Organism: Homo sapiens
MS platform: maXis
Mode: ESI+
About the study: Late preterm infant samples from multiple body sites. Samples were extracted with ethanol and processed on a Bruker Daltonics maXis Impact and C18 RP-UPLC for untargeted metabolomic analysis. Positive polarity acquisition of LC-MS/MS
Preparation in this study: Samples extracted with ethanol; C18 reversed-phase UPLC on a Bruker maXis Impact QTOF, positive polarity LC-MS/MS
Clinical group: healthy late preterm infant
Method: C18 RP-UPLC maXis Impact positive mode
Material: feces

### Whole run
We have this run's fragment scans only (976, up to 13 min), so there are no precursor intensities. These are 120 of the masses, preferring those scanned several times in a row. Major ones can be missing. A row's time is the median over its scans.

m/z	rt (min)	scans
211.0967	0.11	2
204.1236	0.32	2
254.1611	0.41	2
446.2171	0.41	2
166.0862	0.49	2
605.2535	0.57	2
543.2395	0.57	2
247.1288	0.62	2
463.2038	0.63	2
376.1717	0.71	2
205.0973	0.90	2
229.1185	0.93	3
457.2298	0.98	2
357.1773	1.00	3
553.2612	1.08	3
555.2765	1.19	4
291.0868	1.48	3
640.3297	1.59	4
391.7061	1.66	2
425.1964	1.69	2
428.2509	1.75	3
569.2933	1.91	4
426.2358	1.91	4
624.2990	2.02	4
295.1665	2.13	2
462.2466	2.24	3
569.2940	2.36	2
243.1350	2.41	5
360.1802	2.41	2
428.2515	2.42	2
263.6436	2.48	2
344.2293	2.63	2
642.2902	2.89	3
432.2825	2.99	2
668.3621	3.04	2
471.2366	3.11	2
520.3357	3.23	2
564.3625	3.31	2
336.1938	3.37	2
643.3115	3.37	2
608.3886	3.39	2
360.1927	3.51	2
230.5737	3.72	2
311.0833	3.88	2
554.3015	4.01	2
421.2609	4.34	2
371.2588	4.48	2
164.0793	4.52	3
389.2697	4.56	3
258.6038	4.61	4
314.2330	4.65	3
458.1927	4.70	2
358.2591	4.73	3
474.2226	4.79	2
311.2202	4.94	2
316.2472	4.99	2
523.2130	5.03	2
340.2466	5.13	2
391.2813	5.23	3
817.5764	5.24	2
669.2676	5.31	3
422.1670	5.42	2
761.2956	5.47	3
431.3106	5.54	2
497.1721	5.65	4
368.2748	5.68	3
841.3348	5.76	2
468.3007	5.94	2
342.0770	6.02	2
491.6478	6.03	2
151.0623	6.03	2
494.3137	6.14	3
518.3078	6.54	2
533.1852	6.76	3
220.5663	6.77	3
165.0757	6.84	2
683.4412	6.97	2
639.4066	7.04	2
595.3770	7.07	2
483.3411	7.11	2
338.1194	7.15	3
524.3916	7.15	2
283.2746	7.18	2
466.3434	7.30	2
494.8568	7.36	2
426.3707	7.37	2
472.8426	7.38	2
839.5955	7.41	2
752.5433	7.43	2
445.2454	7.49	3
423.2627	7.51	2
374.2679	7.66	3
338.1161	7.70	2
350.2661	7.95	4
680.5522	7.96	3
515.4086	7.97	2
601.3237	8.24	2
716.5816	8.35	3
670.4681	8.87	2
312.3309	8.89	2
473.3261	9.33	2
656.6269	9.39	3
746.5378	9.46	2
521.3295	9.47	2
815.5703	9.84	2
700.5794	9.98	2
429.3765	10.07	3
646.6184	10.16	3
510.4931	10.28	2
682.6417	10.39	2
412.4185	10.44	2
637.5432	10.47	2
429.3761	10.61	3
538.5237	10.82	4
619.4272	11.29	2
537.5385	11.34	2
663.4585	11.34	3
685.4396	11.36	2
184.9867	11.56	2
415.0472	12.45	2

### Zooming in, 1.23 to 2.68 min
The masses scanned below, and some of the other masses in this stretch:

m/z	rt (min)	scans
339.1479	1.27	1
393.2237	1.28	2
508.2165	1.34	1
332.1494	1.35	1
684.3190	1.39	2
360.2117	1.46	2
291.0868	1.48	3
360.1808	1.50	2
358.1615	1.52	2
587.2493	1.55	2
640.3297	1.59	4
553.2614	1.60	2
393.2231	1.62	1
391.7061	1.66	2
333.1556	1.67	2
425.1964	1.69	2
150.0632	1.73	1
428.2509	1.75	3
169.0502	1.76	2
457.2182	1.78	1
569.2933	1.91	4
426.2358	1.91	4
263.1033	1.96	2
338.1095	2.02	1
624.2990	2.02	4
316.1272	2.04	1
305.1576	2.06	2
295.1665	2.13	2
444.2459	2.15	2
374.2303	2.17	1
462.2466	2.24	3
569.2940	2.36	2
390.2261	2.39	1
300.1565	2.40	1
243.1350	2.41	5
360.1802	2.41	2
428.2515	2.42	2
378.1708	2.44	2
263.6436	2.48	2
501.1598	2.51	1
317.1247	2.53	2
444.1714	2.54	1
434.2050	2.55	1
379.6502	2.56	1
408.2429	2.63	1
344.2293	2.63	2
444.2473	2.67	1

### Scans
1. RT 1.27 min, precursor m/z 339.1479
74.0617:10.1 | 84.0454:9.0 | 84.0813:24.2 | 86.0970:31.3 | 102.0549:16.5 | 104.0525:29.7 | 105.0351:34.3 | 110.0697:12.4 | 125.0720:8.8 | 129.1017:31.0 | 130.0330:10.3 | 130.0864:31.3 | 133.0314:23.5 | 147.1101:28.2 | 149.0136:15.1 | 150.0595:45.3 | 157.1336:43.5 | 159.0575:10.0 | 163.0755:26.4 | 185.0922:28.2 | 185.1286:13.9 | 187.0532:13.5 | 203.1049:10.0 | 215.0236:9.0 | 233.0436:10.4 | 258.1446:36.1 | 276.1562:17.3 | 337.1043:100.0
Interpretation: By mass alone: 102.0549 C4H8NO2+, 86.0970 C5H12N+, 84.0813 C5H10N+, 84.0454 C4H6NO+, 74.0617 C3H8NO+.

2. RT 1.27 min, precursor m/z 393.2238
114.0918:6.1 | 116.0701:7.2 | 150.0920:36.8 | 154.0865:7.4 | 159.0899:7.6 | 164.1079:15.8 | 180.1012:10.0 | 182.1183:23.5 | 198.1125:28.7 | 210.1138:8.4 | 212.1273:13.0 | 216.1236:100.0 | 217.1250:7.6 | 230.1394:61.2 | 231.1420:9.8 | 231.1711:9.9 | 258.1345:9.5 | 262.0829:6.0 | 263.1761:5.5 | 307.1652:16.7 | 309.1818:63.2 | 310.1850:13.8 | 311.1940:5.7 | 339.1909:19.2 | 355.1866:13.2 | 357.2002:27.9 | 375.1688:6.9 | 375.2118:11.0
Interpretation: Likely formula C17H32N2O8 ([M+H]+, ion C17H33N2O8+). Estimated probability 0.97.
Peak formulas, by exact mass: 114.0918 C6H12NO+; 116.0701 C5H10NO2+; 150.0920 C9H12NO+; 154.0865 C8H12NO2+; 164.1079 C10H14NO+; 180.1012 C10H14NO2+; 182.1183 C10H16NO2+; 198.1125 C10H16NO3+ (loss of C7H17NO5); 210.1138 C11H16NO3+; 212.1273 C11H18NO3+ (loss of C6H15NO5); 216.1236 C10H18NO4+ (loss of C7H15NO4); 230.1394 C11H20NO4+ (loss of C6H13NO4); 231.1711 C11H23N2O3+ (loss of C6H10O5); 258.1345 C12H20NO5+ (loss of C5H13NO3); 263.1761 C15H23N2O2+; 307.1652 C16H23N2O4+; 309.1818 C16H25N2O4+; 339.1909 C17H27N2O5+ (loss of 3 H2O); 357.2002 C17H29N2O6+ (loss of 2 H2O); 375.2118 C17H31N2O7+ (loss of H2O)

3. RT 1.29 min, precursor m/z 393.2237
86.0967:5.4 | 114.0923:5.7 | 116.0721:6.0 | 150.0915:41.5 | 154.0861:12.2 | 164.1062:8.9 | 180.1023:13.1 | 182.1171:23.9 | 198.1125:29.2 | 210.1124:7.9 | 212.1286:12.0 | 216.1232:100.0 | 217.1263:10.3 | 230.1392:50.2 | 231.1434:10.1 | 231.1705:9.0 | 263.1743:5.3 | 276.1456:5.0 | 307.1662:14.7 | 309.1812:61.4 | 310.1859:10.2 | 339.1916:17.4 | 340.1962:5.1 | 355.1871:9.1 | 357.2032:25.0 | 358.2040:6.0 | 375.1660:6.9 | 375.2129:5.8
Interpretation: Likely formula C17H32N2O8 ([M+H]+, ion C17H33N2O8+). Estimated probability 0.98. Class: Carboxylic acids and derivatives.
Peak formulas, by exact mass: 86.0967 C5H12N+; 114.0923 C6H12NO+; 116.0721 C5H10NO2+; 150.0915 C9H12NO+; 154.0861 C8H12NO2+; 164.1062 C10H14NO+; 180.1023 C10H14NO2+; 182.1171 C10H16NO2+; 198.1125 C10H16NO3+ (loss of C7H17NO5); 210.1124 C11H16NO3+; 212.1286 C11H18NO3+ (loss of C6H15NO5); 216.1232 C10H18NO4+ (loss of C7H15NO4); 230.1392 C11H20NO4+ (loss of C6H13NO4); 231.1705 C11H23N2O3+ (loss of C6H10O5); 263.1743 C15H23N2O2+; 276.1456 C12H22NO6+ (loss of C5H11NO2); 307.1662 C16H23N2O4+; 309.1812 C16H25N2O4+; 339.1916 C17H27N2O5+ (loss of 3 H2O); 357.2032 C17H29N2O6+ (loss of 2 H2O); 375.2129 C17H31N2O7+ (loss of H2O)

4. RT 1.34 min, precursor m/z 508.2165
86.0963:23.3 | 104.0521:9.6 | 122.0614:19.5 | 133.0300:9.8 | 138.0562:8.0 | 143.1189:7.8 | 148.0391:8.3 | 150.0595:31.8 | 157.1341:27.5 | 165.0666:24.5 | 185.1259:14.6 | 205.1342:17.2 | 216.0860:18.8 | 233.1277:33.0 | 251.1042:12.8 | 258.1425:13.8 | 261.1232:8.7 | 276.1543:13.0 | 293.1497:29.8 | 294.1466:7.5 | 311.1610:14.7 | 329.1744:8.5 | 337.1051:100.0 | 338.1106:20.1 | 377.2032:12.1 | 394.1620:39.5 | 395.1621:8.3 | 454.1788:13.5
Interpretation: By mass alone: 86.0963 C5H12N+.

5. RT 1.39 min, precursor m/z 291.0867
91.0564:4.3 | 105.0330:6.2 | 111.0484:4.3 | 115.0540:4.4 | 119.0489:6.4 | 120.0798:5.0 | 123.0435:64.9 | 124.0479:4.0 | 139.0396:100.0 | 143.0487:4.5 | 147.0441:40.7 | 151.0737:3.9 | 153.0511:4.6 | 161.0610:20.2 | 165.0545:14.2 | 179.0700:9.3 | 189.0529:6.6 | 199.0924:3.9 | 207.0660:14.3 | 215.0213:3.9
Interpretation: [M+H]+, C15H14O6, Oc1cc(O)c2c(c1)OC(c1ccc(O)c(O)c1)C(O)C2, epicatechin [level 2] The isomer 3`,4,4`,5,7-Pentahydroxyflavan (Oc1cc(O)c2c(c1)OC(c1ccc(O)c(O)c1)CC2O) fits about as well.
Peak formulas, by exact mass: 91.0564 C7H7+; 115.0540 C9H7+ (loss of C6H8O6); 119.0489 C8H7O+ (loss of C7H8O5); 123.0435 C7H7O2+ (loss of C8H8O4); 139.0396 C7H7O3+ (loss of C8H8O3); 143.0487 C10H7O+ (loss of C5H8O5); 147.0441 C9H7O2+ (loss of C6H8O4); 161.0610 C10H9O2+ (loss of C5H6O4); 165.0545 C9H9O3+ (loss of C6H6O3); 179.0700 C10H11O3+ (loss of C5H4O3); 207.0660 C11H11O4+ (loss of C4H4O2)

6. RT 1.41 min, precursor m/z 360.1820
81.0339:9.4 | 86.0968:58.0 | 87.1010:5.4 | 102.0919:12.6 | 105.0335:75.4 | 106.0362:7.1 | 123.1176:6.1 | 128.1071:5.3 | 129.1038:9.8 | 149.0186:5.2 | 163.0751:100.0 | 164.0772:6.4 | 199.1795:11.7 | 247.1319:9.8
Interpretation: Composition C20H26NO5+; not identified further. Estimated probability 1.00.
Peak formulas, by exact mass: 81.0339 C5H5O+; 105.0335 C7H5O+; 123.1176 C9H15+; 163.0751 C10H11O2+ (loss of C10H15NO3); 247.1319 C15H19O3+ (loss of C5H7NO2)

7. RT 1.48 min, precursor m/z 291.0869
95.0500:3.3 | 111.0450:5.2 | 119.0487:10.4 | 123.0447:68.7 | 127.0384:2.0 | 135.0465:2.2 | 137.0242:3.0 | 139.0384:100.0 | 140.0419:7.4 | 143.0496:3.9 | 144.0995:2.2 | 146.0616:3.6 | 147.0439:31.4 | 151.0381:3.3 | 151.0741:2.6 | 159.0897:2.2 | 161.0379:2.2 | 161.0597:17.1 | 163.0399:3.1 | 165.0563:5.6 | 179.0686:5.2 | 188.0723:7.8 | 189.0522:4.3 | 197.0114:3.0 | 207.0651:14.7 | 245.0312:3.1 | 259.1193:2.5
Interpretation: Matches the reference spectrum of epicatechin. Formula C15H14O6, ion [M+H]+, structure Oc1cc(O)c2c(c1)OC(c1ccc(O)c(O)c1)C(O)C2. The isomer 3`,4,4`,5,7-Pentahydroxyflavan (Oc1cc(O)c2c(c1)OC(c1ccc(O)c(O)c1)CC2O) fits about as well.
Peak formulas, by exact mass: 95.0500 C6H7O+ (loss of C9H8O5); 111.0450 C6H7O2+ (loss of C9H8O4); 119.0487 C8H7O+ (loss of C7H8O5); 123.0447 C7H7O2+ (loss of C8H8O4); 127.0384 C6H7O3+ (loss of C9H8O3); 137.0242 C7H5O3+ (loss of C8H10O3); 139.0384 C7H7O3+ (loss of C8H8O3); 143.0496 C10H7O+ (loss of C5H8O5); 147.0439 C9H7O2+ (loss of C6H8O4); 151.0381 C8H7O3+ (loss of C7H8O3); 151.0741 C9H11O2+ (loss of C6H4O4); 161.0597 C10H9O2+ (loss of C5H6O4); 163.0399 C9H7O3+ (loss of C6H8O3); 165.0563 C9H9O3+ (loss of C6H6O3); 207.0651 C11H11O4+ (loss of C4H4O2)

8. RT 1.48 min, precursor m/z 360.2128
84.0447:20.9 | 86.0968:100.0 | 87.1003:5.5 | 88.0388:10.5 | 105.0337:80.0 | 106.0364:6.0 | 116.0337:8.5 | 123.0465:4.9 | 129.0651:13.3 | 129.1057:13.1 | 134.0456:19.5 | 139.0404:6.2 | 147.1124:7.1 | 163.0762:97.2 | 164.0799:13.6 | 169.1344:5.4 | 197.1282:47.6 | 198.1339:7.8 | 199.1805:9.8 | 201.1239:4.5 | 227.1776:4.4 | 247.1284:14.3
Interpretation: By mass alone: 116.0337 C4H6NO3+, 88.0388 C3H6NO2+, 86.0968 C5H12N+. Ranked ion formulas (unconfirmed): C16H30N3O6+ 0.13.

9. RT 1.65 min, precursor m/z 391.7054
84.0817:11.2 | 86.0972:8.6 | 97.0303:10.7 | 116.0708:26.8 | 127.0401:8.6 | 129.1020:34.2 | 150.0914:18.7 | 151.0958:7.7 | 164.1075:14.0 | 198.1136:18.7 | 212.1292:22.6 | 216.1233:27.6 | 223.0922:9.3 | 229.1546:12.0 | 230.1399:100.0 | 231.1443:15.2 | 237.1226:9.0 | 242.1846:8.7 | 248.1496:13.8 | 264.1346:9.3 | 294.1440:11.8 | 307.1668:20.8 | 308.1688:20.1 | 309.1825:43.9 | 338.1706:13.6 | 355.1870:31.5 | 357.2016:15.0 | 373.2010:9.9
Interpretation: By mass alone: 116.0708 C5H10NO2+, 86.0972 C5H12N+, 84.0817 C5H10N+.

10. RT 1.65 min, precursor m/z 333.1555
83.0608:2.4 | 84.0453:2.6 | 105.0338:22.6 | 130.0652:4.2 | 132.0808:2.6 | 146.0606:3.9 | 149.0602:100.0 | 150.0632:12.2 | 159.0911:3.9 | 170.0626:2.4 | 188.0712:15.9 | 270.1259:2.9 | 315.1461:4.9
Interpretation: Ranked ion formulas (unconfirmed): C16H21N4O4+ 0.56; C14H26N2O5P+ 0.13. Top candidate: [M+H]+ of C16H20N4O4. If C16H21N4O4+: fragments: 315.1461 C16H19N4O3+, 188.0712 C11H10NO2+, 149.0602 C9H9O2+, 130.0652 C9H8N+, 105.0338 C7H5O+.

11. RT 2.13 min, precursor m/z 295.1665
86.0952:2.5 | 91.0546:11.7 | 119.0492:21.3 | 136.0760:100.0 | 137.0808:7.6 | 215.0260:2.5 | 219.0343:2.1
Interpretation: [M+H]+ of C15H22N2O4: H-Tyr-Leu-OH, CC(C)CC(NC(=O)C(N)Cc1ccc(O)cc1)C(=O)O, or an isomer much like it. Estimated probability 0.95. Class: Carboxylic acids and derivatives.
Ranked candidates for C15H22N2O4 [M+H]+: H-Tyr-Leu-OH, CC(C)CC(NC(=O)C(N)Cc1ccc(O)cc1)C(=O)O: 0.41; H-Tyr-Ile-OH, CCC(C)C(NC(=O)C(N)Cc1ccc(O)cc1)C(=O)O: 0.09; not listed: 0.50
Peak formulas, by exact mass: 91.0546 C7H7+; 119.0492 C8H7O+ (loss of C7H16N2O3); 136.0760 C8H10NO+ (loss of C7H13NO3)

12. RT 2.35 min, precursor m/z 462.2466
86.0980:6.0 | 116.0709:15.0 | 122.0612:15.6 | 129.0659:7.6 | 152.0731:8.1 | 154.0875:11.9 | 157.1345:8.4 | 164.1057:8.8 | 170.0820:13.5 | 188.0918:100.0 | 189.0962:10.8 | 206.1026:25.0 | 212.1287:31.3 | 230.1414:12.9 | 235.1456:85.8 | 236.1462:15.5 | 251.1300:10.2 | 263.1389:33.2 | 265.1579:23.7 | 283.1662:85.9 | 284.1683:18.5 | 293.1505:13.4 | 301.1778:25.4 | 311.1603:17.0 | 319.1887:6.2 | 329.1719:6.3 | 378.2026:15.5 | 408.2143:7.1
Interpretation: Likely formula C20H35N3O9 ([M+H]+, ion C20H36N3O9+). Estimated probability 0.85.
Ranked candidates for C20H35N3O9 [M+H]+: CC(C)CC(NC(=O)C(C)NCC(=O)C(O)C(O)C(O)CO)C(=O)N1CCCC1C(=O)O (in silico): 0.07; CCC(C)C(NC(=O)C(C)NCC(=O)C(O)C(O)C(O)CO)C(=O)N1CCCC1C(=O)O (in silico): 0.05; not listed: 0.88
Peak formulas, by exact mass: 86.0980 C5H12N+; 116.0709 C5H10NO2+; 122.0612 C7H8NO+; 129.0659 C5H9N2O2+; 152.0731 C8H10NO2+; 154.0875 C8H12NO2+; 157.1345 C8H17N2O+; 170.0820 C8H12NO3+; 188.0918 C8H14NO4+; 206.1026 C8H16NO5+; 212.1287 C11H18NO3+; 230.1414 C11H20NO4+; 235.1456 C13H19N2O2+; 251.1300 C14H19O4+; 283.1662 C14H23N2O4+ (loss of C6H13NO5); 311.1603 C15H23N2O5+ (loss of C5H13NO4); 329.1719 C15H25N2O6+ (loss of C5H11NO3); 378.2026 C19H28N3O5+; 408.2143 C20H30N3O6+ (loss of 3 H2O)

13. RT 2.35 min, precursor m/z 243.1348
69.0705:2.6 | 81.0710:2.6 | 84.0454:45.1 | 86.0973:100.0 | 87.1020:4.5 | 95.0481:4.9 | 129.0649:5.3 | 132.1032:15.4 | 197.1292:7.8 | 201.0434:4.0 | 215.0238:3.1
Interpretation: Composition C11H19N2O4+; not identified further. Estimated probability 1.00. Class: Carboxylic acids and derivatives.
Peak formulas, by exact mass: 84.0454 C4H6NO+ (loss of C7H13NO3); 86.0973 C5H12N+ (loss of C6H7NO4); 95.0481 C6H7O+ (loss of C5H12N2O3); 129.0649 C5H9N2O2+ (loss of C6H10O2); 132.1032 C6H14NO2+ (loss of C5H5NO2); 197.1292 C10H17N2O2+ (loss of CH2O2)

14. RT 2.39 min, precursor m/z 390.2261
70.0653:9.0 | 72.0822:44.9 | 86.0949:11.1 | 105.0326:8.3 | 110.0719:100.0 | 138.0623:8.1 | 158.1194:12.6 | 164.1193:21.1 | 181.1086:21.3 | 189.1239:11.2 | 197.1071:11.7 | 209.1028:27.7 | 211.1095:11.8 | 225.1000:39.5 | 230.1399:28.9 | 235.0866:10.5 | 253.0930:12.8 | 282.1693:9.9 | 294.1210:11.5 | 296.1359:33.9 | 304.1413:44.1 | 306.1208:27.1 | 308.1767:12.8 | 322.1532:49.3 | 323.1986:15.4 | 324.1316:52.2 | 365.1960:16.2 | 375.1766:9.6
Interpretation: By mass alone: 86.0949 C5H12N+, 72.0822 C4H10N+, 70.0653 C4H8N+.

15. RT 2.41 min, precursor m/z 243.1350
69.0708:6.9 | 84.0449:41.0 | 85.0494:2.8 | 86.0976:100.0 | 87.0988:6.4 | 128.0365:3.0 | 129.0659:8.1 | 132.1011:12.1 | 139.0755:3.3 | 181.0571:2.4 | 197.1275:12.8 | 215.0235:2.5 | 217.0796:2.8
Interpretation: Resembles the [M+H]+ spectrum of Pyroglutamylvaline (CC(C)C(NC(=O)C1CCC(=O)N1)C(=O)O, m/z 229.1183); the precursor differs by +CH2. Likely C11H18N2O4, observed as [M+H]+. The formula is firmer than the structure.
Peak formulas, by exact mass: 69.0708 C5H9+ (loss of C6H10N2O4); 84.0449 C4H6NO+ (loss of C7H13NO3); 86.0976 C5H12N+ (loss of C6H7NO4); 129.0659 C5H9N2O2+ (loss of C6H10O2); 132.1011 C6H14NO2+ (loss of C5H5NO2); 197.1275 C10H17N2O2+ (loss of CH2O2)

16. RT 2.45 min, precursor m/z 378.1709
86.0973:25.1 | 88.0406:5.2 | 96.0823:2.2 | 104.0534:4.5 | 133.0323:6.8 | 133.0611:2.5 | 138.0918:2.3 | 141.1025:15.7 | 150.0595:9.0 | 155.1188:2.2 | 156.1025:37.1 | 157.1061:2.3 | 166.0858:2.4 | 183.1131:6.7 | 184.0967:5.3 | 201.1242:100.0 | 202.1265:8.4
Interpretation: Likely formula C15H27N3O6S ([M+H]+, ion C15H28N3O6S+). Estimated probability 0.96.
Ranked candidates for C15H27N3O6S [M+H]+: Asp-Leu-Met, CSCCC(NC(=O)C(CC(C)C)NC(=O)C(N)CC(=O)O)C(=O)O: 0.06; Asp-Ile-Met, CCC(C)C(NC(=O)C(N)CC(=O)O)C(=O)NC(CCSC)C(=O)O: 0.06; not listed: 0.88
Peak formulas, by exact mass: 86.0973 C5H12N+; 88.0406 C3H6NO2+; 104.0534 C4H10NS+; 133.0323 C5H9O2S+; 141.1025 C7H13N2O+; 150.0595 C5H12NO2S+; 156.1025 C8H14NO2+; 183.1131 C9H15N2O2+ (loss of C6H13NO4S); 184.0967 C9H14NO3+ (loss of C6H14N2O3S); 201.1242 C9H17N2O3+ (loss of C6H11NO3S)

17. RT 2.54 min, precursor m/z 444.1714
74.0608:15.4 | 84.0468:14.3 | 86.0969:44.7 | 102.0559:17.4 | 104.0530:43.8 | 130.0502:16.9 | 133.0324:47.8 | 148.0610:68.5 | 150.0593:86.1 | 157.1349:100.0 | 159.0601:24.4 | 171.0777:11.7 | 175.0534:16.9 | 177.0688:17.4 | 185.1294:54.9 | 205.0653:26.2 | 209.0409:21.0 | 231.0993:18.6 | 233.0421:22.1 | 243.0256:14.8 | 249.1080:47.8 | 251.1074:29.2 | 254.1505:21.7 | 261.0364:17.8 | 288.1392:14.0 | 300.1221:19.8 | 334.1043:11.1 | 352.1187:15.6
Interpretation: By mass alone: 102.0559 C4H8NO2+, 86.0969 C5H12N+, 74.0608 C3H8NO+.

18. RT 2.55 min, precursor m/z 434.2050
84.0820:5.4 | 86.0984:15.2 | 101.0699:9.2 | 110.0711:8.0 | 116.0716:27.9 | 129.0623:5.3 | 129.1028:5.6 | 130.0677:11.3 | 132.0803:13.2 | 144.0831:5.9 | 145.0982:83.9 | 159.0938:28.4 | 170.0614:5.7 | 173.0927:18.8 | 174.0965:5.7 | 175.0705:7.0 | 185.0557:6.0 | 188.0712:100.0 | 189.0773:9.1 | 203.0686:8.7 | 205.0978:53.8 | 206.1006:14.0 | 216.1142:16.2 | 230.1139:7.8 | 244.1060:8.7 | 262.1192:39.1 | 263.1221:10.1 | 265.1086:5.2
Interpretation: Best ion formula, uncertain: C20H28N5O6+. Estimated probability 0.56.
Ranked candidates for C20H27N5O6 [M+H]+: CC(O)C(N)C(=O)NC(CCC(N)=O)C(=O)NC(Cc1c[nH]c2ccccc12)C(=O)O: 0.07; CC(O)C(NC(=O)C(N)CCC(N)=O)C(=O)NC(Cc1c[nH]c2ccccc12)C(=O)O: 0.06; CC(NC(=O)C(N)C(C)O)C(=O)NCC(=O)NC(Cc1c[nH]c2ccccc12)C(=O)O (in silico): 0.05; not listed: 0.82
Peak formulas, by exact mass: 84.0820 C5H10N+; 86.0984 C5H12N+; 110.0711 C5H8N3+; 116.0716 C5H10NO2+; 129.1028 C6H13N2O+; 132.0803 C9H10N+; 144.0831 C10H10N+; 145.0982 C6H13N2O2+; 159.0938 C10H11N2+; 170.0614 C11H8NO+; 173.0927 C7H13N2O3+; 185.0557 C7H9N2O4+; 188.0712 C11H10NO2+; 205.0978 C11H13N2O2+; 216.1142 C12H14N3O+; 230.1139 C9H16N3O4+; 244.1060 C8H14N5O4+ (loss of C12H14O2); 262.1192 C13H16N3O3+ (loss of C7H12N2O3); 265.1086 C14H17O5+ (loss of C6H11N5O)

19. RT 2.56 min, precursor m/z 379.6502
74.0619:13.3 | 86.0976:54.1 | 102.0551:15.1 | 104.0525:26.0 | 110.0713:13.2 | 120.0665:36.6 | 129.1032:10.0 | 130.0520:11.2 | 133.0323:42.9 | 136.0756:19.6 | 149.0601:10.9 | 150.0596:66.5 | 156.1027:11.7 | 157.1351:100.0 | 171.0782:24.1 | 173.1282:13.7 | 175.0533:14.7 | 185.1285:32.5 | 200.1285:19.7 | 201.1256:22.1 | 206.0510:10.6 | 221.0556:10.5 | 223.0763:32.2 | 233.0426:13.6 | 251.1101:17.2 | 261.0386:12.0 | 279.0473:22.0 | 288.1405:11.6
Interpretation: By mass alone: 102.0551 C4H8NO2+, 86.0976 C5H12N+, 74.0619 C3H8NO+.

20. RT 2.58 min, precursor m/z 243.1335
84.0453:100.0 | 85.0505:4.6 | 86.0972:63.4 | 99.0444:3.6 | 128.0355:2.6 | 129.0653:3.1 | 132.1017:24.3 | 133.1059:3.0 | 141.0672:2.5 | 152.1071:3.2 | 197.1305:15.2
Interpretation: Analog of Pyroglutamylvaline (CC(C)C(NC(=O)C1CCC(=O)N1)C(=O)O); mass difference +14.0157, +CH2. That gives C11H18N2O4 ([M+H]+). Probably one more CH2 (methylated form or homolog); the site is not known. The scaffold is a hypothesis.
Peak formulas, by exact mass: 84.0453 C4H6NO+ (loss of C7H13NO3); 86.0972 C5H12N+ (loss of C6H7NO4); 129.0653 C5H9N2O2+ (loss of C6H10O2); 132.1017 C6H14NO2+ (loss of C5H5NO2); 152.1071 C9H14NO+ (loss of C2H5NO3); 197.1305 C10H17N2O2+ (loss of CH2O2)

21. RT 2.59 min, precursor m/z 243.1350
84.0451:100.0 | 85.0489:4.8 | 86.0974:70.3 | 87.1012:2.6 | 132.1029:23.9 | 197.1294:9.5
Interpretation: Composition C11H19N2O4+; not identified further. Estimated probability 1.00.
Peak formulas, by exact mass: 84.0451 C4H6NO+ (loss of C7H13NO3); 86.0974 C5H12N+ (loss of C6H7NO4); 132.1029 C6H14NO2+ (loss of C5H5NO2); 197.1294 C10H17N2O2+ (loss of CH2O2)

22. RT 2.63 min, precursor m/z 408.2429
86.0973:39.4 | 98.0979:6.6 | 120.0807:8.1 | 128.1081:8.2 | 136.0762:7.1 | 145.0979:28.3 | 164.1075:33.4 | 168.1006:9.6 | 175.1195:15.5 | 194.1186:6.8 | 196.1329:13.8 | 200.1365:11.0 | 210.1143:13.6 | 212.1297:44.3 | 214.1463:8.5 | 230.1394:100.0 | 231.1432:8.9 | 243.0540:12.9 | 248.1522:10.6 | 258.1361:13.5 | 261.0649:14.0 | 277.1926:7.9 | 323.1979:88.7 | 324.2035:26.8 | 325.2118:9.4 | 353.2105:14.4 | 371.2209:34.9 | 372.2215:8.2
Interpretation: By mass alone: 98.0979 C6H12N+, 86.0973 C5H12N+.

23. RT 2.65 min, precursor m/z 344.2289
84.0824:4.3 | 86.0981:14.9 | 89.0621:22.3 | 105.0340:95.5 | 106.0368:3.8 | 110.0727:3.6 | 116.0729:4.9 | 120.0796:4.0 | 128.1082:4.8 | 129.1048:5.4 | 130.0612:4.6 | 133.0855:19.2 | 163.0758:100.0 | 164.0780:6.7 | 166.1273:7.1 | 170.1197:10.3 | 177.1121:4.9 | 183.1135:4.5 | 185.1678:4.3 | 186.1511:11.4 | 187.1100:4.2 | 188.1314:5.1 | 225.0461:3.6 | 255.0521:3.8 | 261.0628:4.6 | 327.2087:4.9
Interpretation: [M+NH4]+ of C14H30O8: heptaethylene glycol, OCCOCCOCCOCCOCCOCCOCCO. Estimated probability 0.92.
Ranked candidates for C14H30O8 [M+NH4]+: heptaethylene glycol, OCCOCCOCCOCCOCCOCCOCCO: 0.92; not listed: 0.08
Peak formulas, by exact mass: 105.0340 C7H5O+; 133.0855 C6H13O3+ from *CCOCCOCCO; 163.0758 C10H11O2+; 170.1197 C9H16NO2+; 177.1121 C8H17O4+ from *CCOCCOCCOCCO; 186.1511 C10H20NO2+

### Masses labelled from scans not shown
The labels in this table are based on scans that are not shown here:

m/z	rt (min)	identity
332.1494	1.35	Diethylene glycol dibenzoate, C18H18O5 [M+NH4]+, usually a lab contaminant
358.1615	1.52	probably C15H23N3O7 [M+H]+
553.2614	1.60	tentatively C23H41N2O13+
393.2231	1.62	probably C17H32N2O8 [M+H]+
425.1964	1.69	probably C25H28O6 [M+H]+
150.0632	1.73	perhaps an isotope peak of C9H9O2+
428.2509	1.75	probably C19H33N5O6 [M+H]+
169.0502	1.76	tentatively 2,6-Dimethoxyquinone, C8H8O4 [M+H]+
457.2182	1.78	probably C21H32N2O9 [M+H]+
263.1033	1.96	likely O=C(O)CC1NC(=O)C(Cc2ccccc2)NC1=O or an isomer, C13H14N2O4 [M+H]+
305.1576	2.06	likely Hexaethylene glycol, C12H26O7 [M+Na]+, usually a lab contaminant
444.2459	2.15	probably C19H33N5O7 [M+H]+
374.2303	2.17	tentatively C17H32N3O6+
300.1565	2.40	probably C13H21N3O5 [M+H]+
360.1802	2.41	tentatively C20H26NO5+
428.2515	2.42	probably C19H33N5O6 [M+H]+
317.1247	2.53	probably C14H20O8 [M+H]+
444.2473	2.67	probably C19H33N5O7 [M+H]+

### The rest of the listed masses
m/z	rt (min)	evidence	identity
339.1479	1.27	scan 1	unknown
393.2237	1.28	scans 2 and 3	probably C17H32N2O8 [M+H]+
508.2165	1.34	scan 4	unknown
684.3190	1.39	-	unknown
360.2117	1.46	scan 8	unknown
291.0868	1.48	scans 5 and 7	putatively epicatechin or an isomer, C15H14O6 [M+H]+
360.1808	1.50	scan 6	C20H26NO5+
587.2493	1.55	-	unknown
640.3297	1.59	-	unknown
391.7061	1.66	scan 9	unknown
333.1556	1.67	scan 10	unknown
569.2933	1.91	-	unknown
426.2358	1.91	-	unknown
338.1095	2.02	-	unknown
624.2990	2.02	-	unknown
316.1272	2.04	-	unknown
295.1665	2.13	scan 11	H-Tyr-Leu-OH or an isomer, C15H22N2O4 [M+H]+
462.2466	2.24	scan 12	probably C20H35N3O9 [M+H]+
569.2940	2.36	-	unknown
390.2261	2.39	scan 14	unknown
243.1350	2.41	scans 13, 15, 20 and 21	probably C11H18N2O4 [M+H]+
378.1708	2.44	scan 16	probably C15H27N3O6S [M+H]+
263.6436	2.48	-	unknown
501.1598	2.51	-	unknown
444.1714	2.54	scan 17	unknown
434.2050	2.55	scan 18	tentatively C20H28N5O6+
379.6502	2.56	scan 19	unknown
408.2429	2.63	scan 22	unknown
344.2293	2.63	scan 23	heptaethylene glycol, C14H30O8 [M+NH4]+, usually a lab contaminant